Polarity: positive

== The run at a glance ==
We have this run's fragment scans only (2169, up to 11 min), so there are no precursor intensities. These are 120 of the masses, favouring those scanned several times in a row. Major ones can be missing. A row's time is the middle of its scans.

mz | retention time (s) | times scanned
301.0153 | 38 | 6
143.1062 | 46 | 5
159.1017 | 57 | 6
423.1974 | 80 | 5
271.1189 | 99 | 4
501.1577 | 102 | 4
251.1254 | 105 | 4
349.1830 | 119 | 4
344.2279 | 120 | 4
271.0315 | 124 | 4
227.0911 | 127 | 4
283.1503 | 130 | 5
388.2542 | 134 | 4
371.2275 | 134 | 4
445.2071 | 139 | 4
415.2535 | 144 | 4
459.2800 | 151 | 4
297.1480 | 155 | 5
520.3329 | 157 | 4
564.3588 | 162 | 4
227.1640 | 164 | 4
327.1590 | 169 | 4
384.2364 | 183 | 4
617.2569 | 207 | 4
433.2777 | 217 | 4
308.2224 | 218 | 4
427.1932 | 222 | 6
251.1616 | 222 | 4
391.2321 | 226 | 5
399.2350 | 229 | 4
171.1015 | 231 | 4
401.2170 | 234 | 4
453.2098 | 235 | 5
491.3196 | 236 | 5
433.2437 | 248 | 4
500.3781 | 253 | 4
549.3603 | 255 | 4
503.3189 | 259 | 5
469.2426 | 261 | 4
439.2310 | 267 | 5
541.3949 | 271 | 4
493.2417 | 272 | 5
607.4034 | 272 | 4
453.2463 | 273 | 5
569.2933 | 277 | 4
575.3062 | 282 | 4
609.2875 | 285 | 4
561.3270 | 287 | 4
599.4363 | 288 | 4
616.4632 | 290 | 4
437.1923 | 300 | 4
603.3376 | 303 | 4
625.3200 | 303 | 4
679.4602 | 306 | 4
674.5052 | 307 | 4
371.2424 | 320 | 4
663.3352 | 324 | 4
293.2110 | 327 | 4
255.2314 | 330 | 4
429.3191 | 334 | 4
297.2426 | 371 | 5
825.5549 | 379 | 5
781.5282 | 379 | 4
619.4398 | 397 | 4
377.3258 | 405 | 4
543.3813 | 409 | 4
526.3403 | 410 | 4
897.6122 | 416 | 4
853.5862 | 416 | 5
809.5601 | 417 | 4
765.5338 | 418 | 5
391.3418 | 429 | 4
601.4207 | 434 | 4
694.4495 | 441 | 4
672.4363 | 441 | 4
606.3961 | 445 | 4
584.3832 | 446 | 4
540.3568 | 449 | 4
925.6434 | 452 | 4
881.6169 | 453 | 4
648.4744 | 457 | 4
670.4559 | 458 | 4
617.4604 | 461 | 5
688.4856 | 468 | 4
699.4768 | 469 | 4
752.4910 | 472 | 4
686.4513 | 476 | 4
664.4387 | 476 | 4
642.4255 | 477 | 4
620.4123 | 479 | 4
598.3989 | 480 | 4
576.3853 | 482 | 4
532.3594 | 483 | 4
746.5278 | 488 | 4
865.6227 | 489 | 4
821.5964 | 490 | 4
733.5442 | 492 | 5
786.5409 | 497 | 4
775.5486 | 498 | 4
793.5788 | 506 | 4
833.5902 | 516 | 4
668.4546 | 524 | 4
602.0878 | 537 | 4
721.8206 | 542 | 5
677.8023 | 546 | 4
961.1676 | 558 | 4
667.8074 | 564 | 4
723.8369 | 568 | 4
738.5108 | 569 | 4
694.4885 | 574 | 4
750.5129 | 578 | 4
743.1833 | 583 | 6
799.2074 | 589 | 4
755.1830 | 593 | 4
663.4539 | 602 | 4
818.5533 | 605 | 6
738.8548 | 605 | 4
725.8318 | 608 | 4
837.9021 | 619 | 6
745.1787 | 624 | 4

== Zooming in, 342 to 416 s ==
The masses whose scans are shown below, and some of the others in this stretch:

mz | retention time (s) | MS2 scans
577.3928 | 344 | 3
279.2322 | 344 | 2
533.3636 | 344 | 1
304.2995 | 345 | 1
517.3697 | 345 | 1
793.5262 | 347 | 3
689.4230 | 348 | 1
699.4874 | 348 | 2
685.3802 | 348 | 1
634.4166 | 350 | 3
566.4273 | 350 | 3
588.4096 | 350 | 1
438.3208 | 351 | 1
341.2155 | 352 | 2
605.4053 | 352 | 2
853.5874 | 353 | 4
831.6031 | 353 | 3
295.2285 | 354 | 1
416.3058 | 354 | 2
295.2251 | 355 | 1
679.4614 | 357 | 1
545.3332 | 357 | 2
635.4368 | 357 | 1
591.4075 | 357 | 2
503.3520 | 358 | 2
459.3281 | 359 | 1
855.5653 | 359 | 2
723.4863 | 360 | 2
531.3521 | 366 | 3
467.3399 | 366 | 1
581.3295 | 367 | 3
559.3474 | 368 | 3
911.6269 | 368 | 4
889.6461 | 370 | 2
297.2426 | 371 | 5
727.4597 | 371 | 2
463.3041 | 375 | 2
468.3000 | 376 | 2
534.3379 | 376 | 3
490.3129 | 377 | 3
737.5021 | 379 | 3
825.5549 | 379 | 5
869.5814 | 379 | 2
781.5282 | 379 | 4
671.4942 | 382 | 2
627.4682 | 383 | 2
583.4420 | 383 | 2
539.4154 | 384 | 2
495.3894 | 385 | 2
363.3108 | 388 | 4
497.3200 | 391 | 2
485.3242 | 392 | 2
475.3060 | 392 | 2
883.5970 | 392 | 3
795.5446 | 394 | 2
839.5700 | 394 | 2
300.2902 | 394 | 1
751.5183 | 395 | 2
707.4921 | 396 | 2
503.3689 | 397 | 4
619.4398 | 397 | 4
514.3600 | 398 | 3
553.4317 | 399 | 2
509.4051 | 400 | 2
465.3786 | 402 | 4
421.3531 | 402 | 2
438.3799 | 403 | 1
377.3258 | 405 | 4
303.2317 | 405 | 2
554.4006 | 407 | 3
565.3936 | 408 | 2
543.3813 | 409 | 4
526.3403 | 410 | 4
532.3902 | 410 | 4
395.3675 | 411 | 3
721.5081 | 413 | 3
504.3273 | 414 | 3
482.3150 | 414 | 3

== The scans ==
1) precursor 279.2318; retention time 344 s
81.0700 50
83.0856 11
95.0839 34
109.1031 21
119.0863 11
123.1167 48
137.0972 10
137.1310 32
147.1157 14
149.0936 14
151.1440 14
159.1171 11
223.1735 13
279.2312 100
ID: Ion formula C18H31O2+; adduct and structure open.

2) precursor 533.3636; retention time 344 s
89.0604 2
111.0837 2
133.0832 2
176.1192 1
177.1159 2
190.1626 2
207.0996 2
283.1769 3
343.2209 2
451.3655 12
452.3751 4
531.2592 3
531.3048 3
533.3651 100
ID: Small ions: 89.0604 C4H9O2+.

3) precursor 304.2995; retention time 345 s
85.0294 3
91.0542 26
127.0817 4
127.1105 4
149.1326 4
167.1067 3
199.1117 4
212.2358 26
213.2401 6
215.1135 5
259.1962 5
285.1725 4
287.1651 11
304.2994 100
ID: Ion formula C21H38N+; adduct and structure open.

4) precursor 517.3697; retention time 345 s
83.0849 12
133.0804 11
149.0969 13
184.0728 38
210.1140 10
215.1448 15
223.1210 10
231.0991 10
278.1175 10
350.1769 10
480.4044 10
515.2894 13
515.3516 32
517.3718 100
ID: Small ions: 83.0849 C6H11+.

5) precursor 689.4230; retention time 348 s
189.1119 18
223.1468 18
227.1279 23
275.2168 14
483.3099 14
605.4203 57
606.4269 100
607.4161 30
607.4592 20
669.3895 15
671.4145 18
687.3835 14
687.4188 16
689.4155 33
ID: Best ion formula, uncertain: C39H61O10+. This scan alone may not settle the call.

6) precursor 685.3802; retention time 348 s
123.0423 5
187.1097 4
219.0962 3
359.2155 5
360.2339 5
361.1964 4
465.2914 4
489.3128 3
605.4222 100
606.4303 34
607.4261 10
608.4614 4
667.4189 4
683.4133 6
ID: C30H62NaO13S+; most likely C30H62O13S as [M+Na]+. No structure assigned. This scan alone may not settle the call. Confidence 0.73.
Structure candidates for C30H62O13S [M+Na]+, most likely first:
  0.34 CCCCCCCCCCCCOCCOCCOCCOCCOCCOCCOCCOCCOCCOS(=O)(=O)O
  0.66 not listed
Peak formulas, by exact mass:
  605.4222 C30H62NaO10+ (loss of SO3)

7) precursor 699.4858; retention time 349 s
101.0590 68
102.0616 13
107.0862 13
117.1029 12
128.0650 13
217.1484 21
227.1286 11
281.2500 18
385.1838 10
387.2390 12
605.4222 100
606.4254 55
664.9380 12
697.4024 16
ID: Best ion formula, uncertain: C35H71O13+. This scan alone may not settle the call.

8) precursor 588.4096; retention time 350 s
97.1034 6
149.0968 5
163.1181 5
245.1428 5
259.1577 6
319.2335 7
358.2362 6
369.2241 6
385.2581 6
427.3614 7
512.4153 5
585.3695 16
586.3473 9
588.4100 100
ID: C30H55N5NaO5+; most likely C30H55N5O5 as [M+Na]+. No structure assigned. This ion alone may not settle the call. Confidence 0.72.
Peak formulas, by exact mass:
  149.0968 C10H13O+
  163.1181 C5H15N4O2+
  259.1577 C16H21NO2+•
  319.2335 C14H31N4O4+
  369.2241 C19H30N4NaO2+
  385.2581 C20H34N4NaO2+
  427.3614 C21H48N4NaO3+
  588.4100 C30H55N5NaO5+ precursor

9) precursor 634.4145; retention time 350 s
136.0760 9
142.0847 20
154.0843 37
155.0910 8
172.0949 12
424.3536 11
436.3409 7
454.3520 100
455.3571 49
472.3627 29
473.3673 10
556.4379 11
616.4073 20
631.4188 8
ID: Best ion formula, uncertain: C31H57N5NaO7+. This ion alone may not settle the call. Confidence 0.52.
Peak formulas, by exact mass:
  136.0760 C8H10NO+
  154.0843 C6H13NNaO2+
  155.0910 C4H12N4NaO+
  172.0949 C6H15NNaO3+

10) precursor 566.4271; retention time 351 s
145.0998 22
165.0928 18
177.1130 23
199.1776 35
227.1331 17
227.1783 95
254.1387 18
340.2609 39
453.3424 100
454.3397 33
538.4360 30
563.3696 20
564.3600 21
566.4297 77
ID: Elutes with scan 8, and together they fit one molecule, C30H55N5O5, as [M+Na]+ there and [M+H]+ here. The ion is then C30H56N5O5+.
Structure candidates for C30H55N5O5 [M+H]+, most likely first:
  0.19 Viscumamide, CCC(C)C1NC(=O)C(CC(C)C)NC(=O)C(C(C)CC)NC(=O)C(CC(C)C)NC(=O)C(CC(C)C)NC1=O
  0.11 Clavatustide C, CCC(C)C1NC(=O)C(CC(C)C)NC(=O)C(CC(C)C)NC(=O)C(CC(C)C)NC(=O)C(C(C)CC)NC1=O
  0.11 CC(C)CC1NC(=O)C(CC(C)C)NC(=O)C(CC(C)C)NC(=O)C(CC(C)C)NC(=O)C(CC(C)C)NC1=O
  0.09 Cyclo-(L-Ile-Leu-Leu-Leu-Leu), CCC(C)C1NC(=O)C(CC(C)C)NC(=O)C(CC(C)C)NC(=O)C(CC(C)C)NC(=O)C(CC(C)C)NC1=O
  0.50 not listed
Peak formulas, by exact mass:
  227.1783 C17H23+
  453.3424 C24H45N4O4+
  566.4297 C30H56N5O5+ precursor

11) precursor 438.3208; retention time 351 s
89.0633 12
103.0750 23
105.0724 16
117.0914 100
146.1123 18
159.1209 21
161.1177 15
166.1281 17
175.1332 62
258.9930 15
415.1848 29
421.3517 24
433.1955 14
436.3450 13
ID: Best ion formula, uncertain: C25H44NO5+.

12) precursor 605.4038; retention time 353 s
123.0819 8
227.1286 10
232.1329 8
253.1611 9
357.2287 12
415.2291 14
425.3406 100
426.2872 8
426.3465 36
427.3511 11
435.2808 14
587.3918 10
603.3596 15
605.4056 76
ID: C35H57O8+; most likely C35H56O8 as [M+H]+. No structure assigned. Confidence 0.77.
Peak formulas, by exact mass:
  227.1286 C12H19O4+
  425.3406 C29H45O2+
  587.3918 C35H55O7+ (loss of H2O)
  605.4056 C35H57O8+ precursor

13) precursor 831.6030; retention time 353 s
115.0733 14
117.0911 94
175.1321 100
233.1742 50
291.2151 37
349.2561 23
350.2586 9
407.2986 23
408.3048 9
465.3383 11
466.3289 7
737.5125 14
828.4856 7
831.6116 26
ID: [M+H]+ of C42H86O15, probably CC(O)COC(C)COC(C)COC(C)COC(C)COC(C)COC(C)COC(C)COC(C)COC(C)COC(C)COC(C)COC(C)COC(C)CO. Confidence 0.73.
Structure candidates for C42H86O15 [M+H]+, most likely first:
  0.73 CC(O)COC(C)COC(C)COC(C)COC(C)COC(C)COC(C)COC(C)COC(C)COC(C)COC(C)COC(C)COC(C)COC(C)CO
  0.27 not listed
Peak formulas, by exact mass:
  117.0911 C6H13O2+
  175.1321 C9H19O3+
  233.1742 C12H25O4+
  291.2151 C15H31O5+
  407.2986 C21H43O7+
  831.6116 C42H87O15+ precursor

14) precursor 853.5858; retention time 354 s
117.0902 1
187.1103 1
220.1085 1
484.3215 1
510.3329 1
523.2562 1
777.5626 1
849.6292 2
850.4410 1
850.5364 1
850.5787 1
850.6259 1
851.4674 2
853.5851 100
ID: Comes out with scan 13, and the two masses fit one molecule, C42H86O15, as [M+H]+ there and [M+Na]+ here. That would make the ion C42H86NaO15+.

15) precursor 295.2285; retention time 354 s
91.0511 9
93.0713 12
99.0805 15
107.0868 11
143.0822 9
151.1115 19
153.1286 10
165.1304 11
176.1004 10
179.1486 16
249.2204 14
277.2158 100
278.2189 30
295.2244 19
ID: Small ions: 151.1115 C10H15O+, 99.0805 C6H11O+.

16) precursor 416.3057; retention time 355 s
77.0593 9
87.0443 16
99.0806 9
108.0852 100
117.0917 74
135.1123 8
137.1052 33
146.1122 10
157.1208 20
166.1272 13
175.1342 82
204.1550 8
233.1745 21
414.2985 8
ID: Small ions: 135.1123 C5H15N2O2+, 99.0806 C6H11O+, 87.0443 C4H7O2+, 77.0593 C3H9O2+.

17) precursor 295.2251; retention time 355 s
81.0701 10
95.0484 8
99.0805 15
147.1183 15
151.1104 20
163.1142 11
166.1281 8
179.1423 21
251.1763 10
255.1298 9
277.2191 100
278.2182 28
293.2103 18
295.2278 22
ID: Ion formula C18H31O3+; adduct and structure open. This scan alone may not settle the call. Some main peaks are unassigned, so the spectrum may be mixed.

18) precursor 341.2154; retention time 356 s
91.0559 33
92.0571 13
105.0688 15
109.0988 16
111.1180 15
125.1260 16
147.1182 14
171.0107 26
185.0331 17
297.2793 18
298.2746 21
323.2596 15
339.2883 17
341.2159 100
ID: No annotation.

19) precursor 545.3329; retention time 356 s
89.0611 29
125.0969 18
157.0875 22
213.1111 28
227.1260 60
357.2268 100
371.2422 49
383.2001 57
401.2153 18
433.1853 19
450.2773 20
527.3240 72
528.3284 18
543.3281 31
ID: Ion formula C28H49O10+; adduct and structure open. This scan alone may not settle the call.

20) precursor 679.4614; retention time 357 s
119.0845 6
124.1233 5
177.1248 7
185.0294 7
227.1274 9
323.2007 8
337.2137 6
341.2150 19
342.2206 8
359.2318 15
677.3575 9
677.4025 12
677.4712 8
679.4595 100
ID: Best ion formula, uncertain: C33H68NaO12+. This ion alone may not settle the call.

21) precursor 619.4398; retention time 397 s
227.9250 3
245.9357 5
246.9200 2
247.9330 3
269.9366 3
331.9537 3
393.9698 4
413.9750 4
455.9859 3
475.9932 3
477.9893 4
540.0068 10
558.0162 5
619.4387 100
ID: Ion formula C31H64NaO10+; adduct and structure open. This ion alone may not settle the call.

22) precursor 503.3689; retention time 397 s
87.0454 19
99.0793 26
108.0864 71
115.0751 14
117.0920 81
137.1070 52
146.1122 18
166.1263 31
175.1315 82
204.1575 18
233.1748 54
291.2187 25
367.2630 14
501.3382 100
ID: Small ions: 137.1070 C8H13N2+, 115.0751 C6H11O2+.

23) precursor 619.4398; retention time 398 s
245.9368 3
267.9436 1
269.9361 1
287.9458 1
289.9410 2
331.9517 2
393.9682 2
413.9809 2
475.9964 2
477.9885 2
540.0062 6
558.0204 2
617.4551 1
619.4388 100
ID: Ion formula C31H64NaO10+; adduct and structure open. This ion alone may not settle the call.

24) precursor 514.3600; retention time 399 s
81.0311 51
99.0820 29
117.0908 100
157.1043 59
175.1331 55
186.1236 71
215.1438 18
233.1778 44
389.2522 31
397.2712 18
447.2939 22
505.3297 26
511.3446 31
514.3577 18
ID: Small ions: 117.0908 C6H13O2+.

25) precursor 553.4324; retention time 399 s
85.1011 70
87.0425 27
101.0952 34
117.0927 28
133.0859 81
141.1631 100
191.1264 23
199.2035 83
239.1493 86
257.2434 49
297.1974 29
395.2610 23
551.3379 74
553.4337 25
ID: Best ion formula, uncertain: C29H61O9+. This scan alone may not settle the call.

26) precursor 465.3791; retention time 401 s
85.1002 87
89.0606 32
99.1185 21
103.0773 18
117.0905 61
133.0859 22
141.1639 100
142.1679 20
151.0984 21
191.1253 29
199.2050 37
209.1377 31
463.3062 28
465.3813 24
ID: C25H53O7+; most likely C25H52O7 as [M+H]+. No structure assigned. This scan alone may not settle the call. Confidence 0.81.
Structure candidates for C25H52O7 [M+H]+, most likely first:
  0.31 CCCCCCCCCCCCCOCCOCCOCCOCCOCCOCCO
  0.03 CCCCCCC(CCCCC)COCCOCCOCCOCCOCCOCCO
  0.03 CCCCCCCC(CCCCC)OCCOCCOCCOCCOCCOCCO
  0.63 not listed
Peak formulas, by exact mass:
  85.1002 C6H13+
  117.0905 C6H13O2+
  141.1639 C10H21+
  199.2050 C13H27O+
  209.1377 C9H21O5+
  465.3813 C25H53O7+ precursor

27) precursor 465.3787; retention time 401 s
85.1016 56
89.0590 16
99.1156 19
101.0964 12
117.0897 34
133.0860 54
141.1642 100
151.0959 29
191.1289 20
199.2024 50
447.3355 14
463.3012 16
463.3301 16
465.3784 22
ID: C25H53O7+; most likely C25H52O7 as [M+H]+. No structure assigned. This scan alone may not settle the call. Confidence 0.81.
Structure candidates for C25H52O7 [M+H]+, most likely first:
  0.31 CCCCCCCCCCCCCOCCOCCOCCOCCOCCOCCO
  0.03 CCCCCCC(CCCCC)COCCOCCOCCOCCOCCOCCO
  0.03 CCCCCCCC(CCCCC)OCCOCCOCCOCCOCCOCCO
  0.63 not listed
Peak formulas, by exact mass:
  85.1016 C6H13+
  101.0964 C6H13O+
  141.1642 C10H21+
  151.0959 C6H15O4+
  465.3784 C25H53O7+ precursor

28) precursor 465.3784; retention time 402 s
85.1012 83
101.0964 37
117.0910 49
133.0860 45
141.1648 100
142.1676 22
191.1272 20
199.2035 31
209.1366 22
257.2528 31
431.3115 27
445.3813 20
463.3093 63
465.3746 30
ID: Best ion formula, uncertain: C25H53O7+. This scan alone may not settle the call.

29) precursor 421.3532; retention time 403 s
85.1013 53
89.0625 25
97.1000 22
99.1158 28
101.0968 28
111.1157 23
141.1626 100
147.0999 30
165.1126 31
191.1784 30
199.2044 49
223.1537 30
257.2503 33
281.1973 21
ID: Best ion formula, uncertain: C23H49O6+. This scan alone may not settle the call.

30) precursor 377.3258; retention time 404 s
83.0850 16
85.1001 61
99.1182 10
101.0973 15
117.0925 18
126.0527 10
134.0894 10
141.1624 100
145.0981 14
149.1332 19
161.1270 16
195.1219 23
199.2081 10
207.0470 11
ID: Ion formula C21H45O5+; adduct and structure open. This scan alone may not settle the call.

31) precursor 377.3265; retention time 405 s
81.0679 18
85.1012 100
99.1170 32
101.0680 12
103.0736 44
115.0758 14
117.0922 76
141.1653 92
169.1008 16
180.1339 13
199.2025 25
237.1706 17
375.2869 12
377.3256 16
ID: Ion formula C21H45O5+; adduct and structure open. This scan alone may not settle the call.

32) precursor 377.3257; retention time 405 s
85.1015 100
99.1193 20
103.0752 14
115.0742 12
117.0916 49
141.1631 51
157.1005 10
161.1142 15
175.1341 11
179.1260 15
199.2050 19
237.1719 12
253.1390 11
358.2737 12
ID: Best ion formula, uncertain: C21H45O5+. Confidence 0.79.
Structure candidates for C21H44O5 [M+H]+, most likely first:
  0.09 CCCC(C)C(C)(C)CCCOCC(COCC(COC)OCC)OC
  0.06 CCCCCCCCCCCCOCC(O)COC(C)COC(C)CO
  0.05 CC(C)(C)CCOCCOCCCCOCCOCCOCC(C)(C)C
  0.05 2-[2-[2-(2-nonoxypropoxy)propoxy]propoxy]propan-1-ol, CCCCCCCCCOC(C)COC(C)COC(C)COC(C)CO
  0.03 CCCCCCOCC(O)COC(C)COC(C)COCCCCCC
  0.72 not listed
Peak formulas, by exact mass:
  85.1015 C6H13+
  103.0752 C5H11O2+
  117.0916 C6H13O2+
  141.1631 C10H21+
  199.2050 C13H27O+

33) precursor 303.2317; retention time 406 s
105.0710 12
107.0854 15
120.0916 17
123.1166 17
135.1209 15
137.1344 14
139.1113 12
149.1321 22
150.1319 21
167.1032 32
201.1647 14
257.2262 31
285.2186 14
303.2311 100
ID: Ion formula C20H31O2+; adduct and structure open.

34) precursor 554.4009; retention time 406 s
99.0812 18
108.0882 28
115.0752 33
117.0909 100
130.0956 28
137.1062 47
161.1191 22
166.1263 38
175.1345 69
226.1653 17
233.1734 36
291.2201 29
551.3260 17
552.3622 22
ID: Small ions: 117.0909 C6H13O2+, 115.0752 C6H11O2+.

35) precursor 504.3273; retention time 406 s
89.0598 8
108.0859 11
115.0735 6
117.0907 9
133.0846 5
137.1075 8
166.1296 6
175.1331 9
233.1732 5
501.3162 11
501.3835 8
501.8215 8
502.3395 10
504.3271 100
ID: Small ions: 137.1075 C8H13N2+, 117.0907 C6H13O2+, 89.0598 C4H9O2+.

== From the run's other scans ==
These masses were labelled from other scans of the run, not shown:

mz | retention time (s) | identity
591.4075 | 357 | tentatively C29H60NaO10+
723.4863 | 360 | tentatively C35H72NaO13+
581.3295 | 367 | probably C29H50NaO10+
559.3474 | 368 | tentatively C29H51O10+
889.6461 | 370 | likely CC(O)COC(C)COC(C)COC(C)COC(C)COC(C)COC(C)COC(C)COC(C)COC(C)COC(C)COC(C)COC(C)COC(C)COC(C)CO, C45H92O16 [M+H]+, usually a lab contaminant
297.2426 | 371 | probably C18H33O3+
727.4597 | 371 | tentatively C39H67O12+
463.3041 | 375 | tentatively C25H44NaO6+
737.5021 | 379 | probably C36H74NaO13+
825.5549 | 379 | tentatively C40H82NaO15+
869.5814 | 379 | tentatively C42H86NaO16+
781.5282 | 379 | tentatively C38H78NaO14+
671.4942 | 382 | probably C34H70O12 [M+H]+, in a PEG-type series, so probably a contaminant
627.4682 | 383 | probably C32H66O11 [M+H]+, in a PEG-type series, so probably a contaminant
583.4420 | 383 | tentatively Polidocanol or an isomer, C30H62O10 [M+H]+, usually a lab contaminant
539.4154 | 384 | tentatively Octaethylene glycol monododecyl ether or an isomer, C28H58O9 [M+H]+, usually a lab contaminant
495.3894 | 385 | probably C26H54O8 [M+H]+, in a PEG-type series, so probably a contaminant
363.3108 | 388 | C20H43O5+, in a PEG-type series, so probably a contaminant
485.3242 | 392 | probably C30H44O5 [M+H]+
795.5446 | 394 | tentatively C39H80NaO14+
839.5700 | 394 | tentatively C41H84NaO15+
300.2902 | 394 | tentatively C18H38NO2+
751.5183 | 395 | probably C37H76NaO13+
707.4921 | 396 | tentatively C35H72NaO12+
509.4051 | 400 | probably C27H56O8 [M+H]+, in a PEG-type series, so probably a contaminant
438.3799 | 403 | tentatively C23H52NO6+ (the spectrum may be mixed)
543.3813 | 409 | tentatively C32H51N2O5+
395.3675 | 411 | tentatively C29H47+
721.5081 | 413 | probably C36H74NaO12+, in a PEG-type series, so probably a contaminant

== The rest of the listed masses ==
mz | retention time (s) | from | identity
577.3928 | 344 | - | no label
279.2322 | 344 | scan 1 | probably C18H31O2+
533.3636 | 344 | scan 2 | no label
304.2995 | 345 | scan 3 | probably C21H38N+
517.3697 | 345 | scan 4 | no label
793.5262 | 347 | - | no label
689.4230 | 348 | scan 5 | tentatively C39H61O10+
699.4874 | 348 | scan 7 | tentatively C35H71O13+
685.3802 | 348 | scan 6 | probably C30H62O13S [M+Na]+
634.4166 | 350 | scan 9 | tentatively C31H57N5NaO7+
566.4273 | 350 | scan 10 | probably C30H55N5O5 [M+H]+
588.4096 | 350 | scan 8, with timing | probably [M+Na]+ of the molecule that gives 566.4273 (C30H55N5O5)
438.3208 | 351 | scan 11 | tentatively C25H44NO5+
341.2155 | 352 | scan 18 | no label
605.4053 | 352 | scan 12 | probably C35H56O8 [M+H]+
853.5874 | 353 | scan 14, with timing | probably [M+Na]+ of the molecule that gives 831.6031 (C42H86O15), usually a lab contaminant
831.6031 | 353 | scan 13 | likely CC(O)COC(C)COC(C)COC(C)COC(C)COC(C)COC(C)COC(C)COC(C)COC(C)COC(C)COC(C)COC(C)COC(C)CO, C42H86O15 [M+H]+, usually a lab contaminant
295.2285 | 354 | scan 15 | no label
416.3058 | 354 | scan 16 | no label
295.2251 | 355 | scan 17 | probably C18H31O3+ (the spectrum may be mixed)
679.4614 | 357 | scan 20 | tentatively C33H68NaO12+
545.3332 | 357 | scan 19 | probably C28H49O10+
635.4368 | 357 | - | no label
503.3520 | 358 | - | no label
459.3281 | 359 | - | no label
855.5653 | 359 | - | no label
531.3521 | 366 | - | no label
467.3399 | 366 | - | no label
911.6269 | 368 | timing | probably [M+Na]+ of the molecule that gives 889.6461 (C45H92O16), usually a lab contaminant
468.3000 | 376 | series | likely an ethoxylated polymer, in a series 44.026 Da apart in neutral mass
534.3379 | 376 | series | likely an ethoxylated polymer, in a series 44.026 Da apart in neutral mass
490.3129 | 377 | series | likely an ethoxylated polymer, in a series 44.026 Da apart in neutral mass
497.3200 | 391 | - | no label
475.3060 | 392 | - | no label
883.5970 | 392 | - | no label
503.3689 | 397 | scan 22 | no label
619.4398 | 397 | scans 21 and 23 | probably C31H64NaO10+
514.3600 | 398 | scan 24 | no label
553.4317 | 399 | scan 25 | tentatively C29H61O9+, in a PEG-type series, so probably a contaminant
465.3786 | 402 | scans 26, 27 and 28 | probably C25H52O7 [M+H]+, in a PEG-type series, so probably a contaminant
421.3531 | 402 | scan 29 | tentatively C23H49O6+, in a PEG-type series, so probably a contaminant
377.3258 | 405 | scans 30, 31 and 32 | probably C21H45O5+, in a PEG-type series, so probably a contaminant
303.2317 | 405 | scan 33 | probably C20H31O2+
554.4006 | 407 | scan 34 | no label
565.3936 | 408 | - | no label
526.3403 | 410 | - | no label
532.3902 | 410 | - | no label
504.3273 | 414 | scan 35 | no label
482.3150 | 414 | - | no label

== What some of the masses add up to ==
- At 350 s, 2 masses probably come from one molecule, C30H55N5O5: 566.4273 [M+H]+ and 588.4096 [M+Na]+.
- At 353 s, 2 masses probably come from one molecule, likely CC(O)COC(C)COC(C)COC(C)COC(C)COC(C)COC(C)COC(C)COC(C)COC(C)COC(C)COC(C)COC(C)COC(C)CO (C42H86O15), usually a lab contaminant: 831.6031 [M+H]+ and 853.5874 [M+Na]+.
- At 370 s, 2 masses probably come from one molecule, likely CC(O)COC(C)COC(C)COC(C)COC(C)COC(C)COC(C)COC(C)COC(C)COC(C)COC(C)COC(C)COC(C)COC(C)COC(C)CO (C45H92O16), usually a lab contaminant: 889.6461 [M+H]+ and 911.6269 [M+Na]+.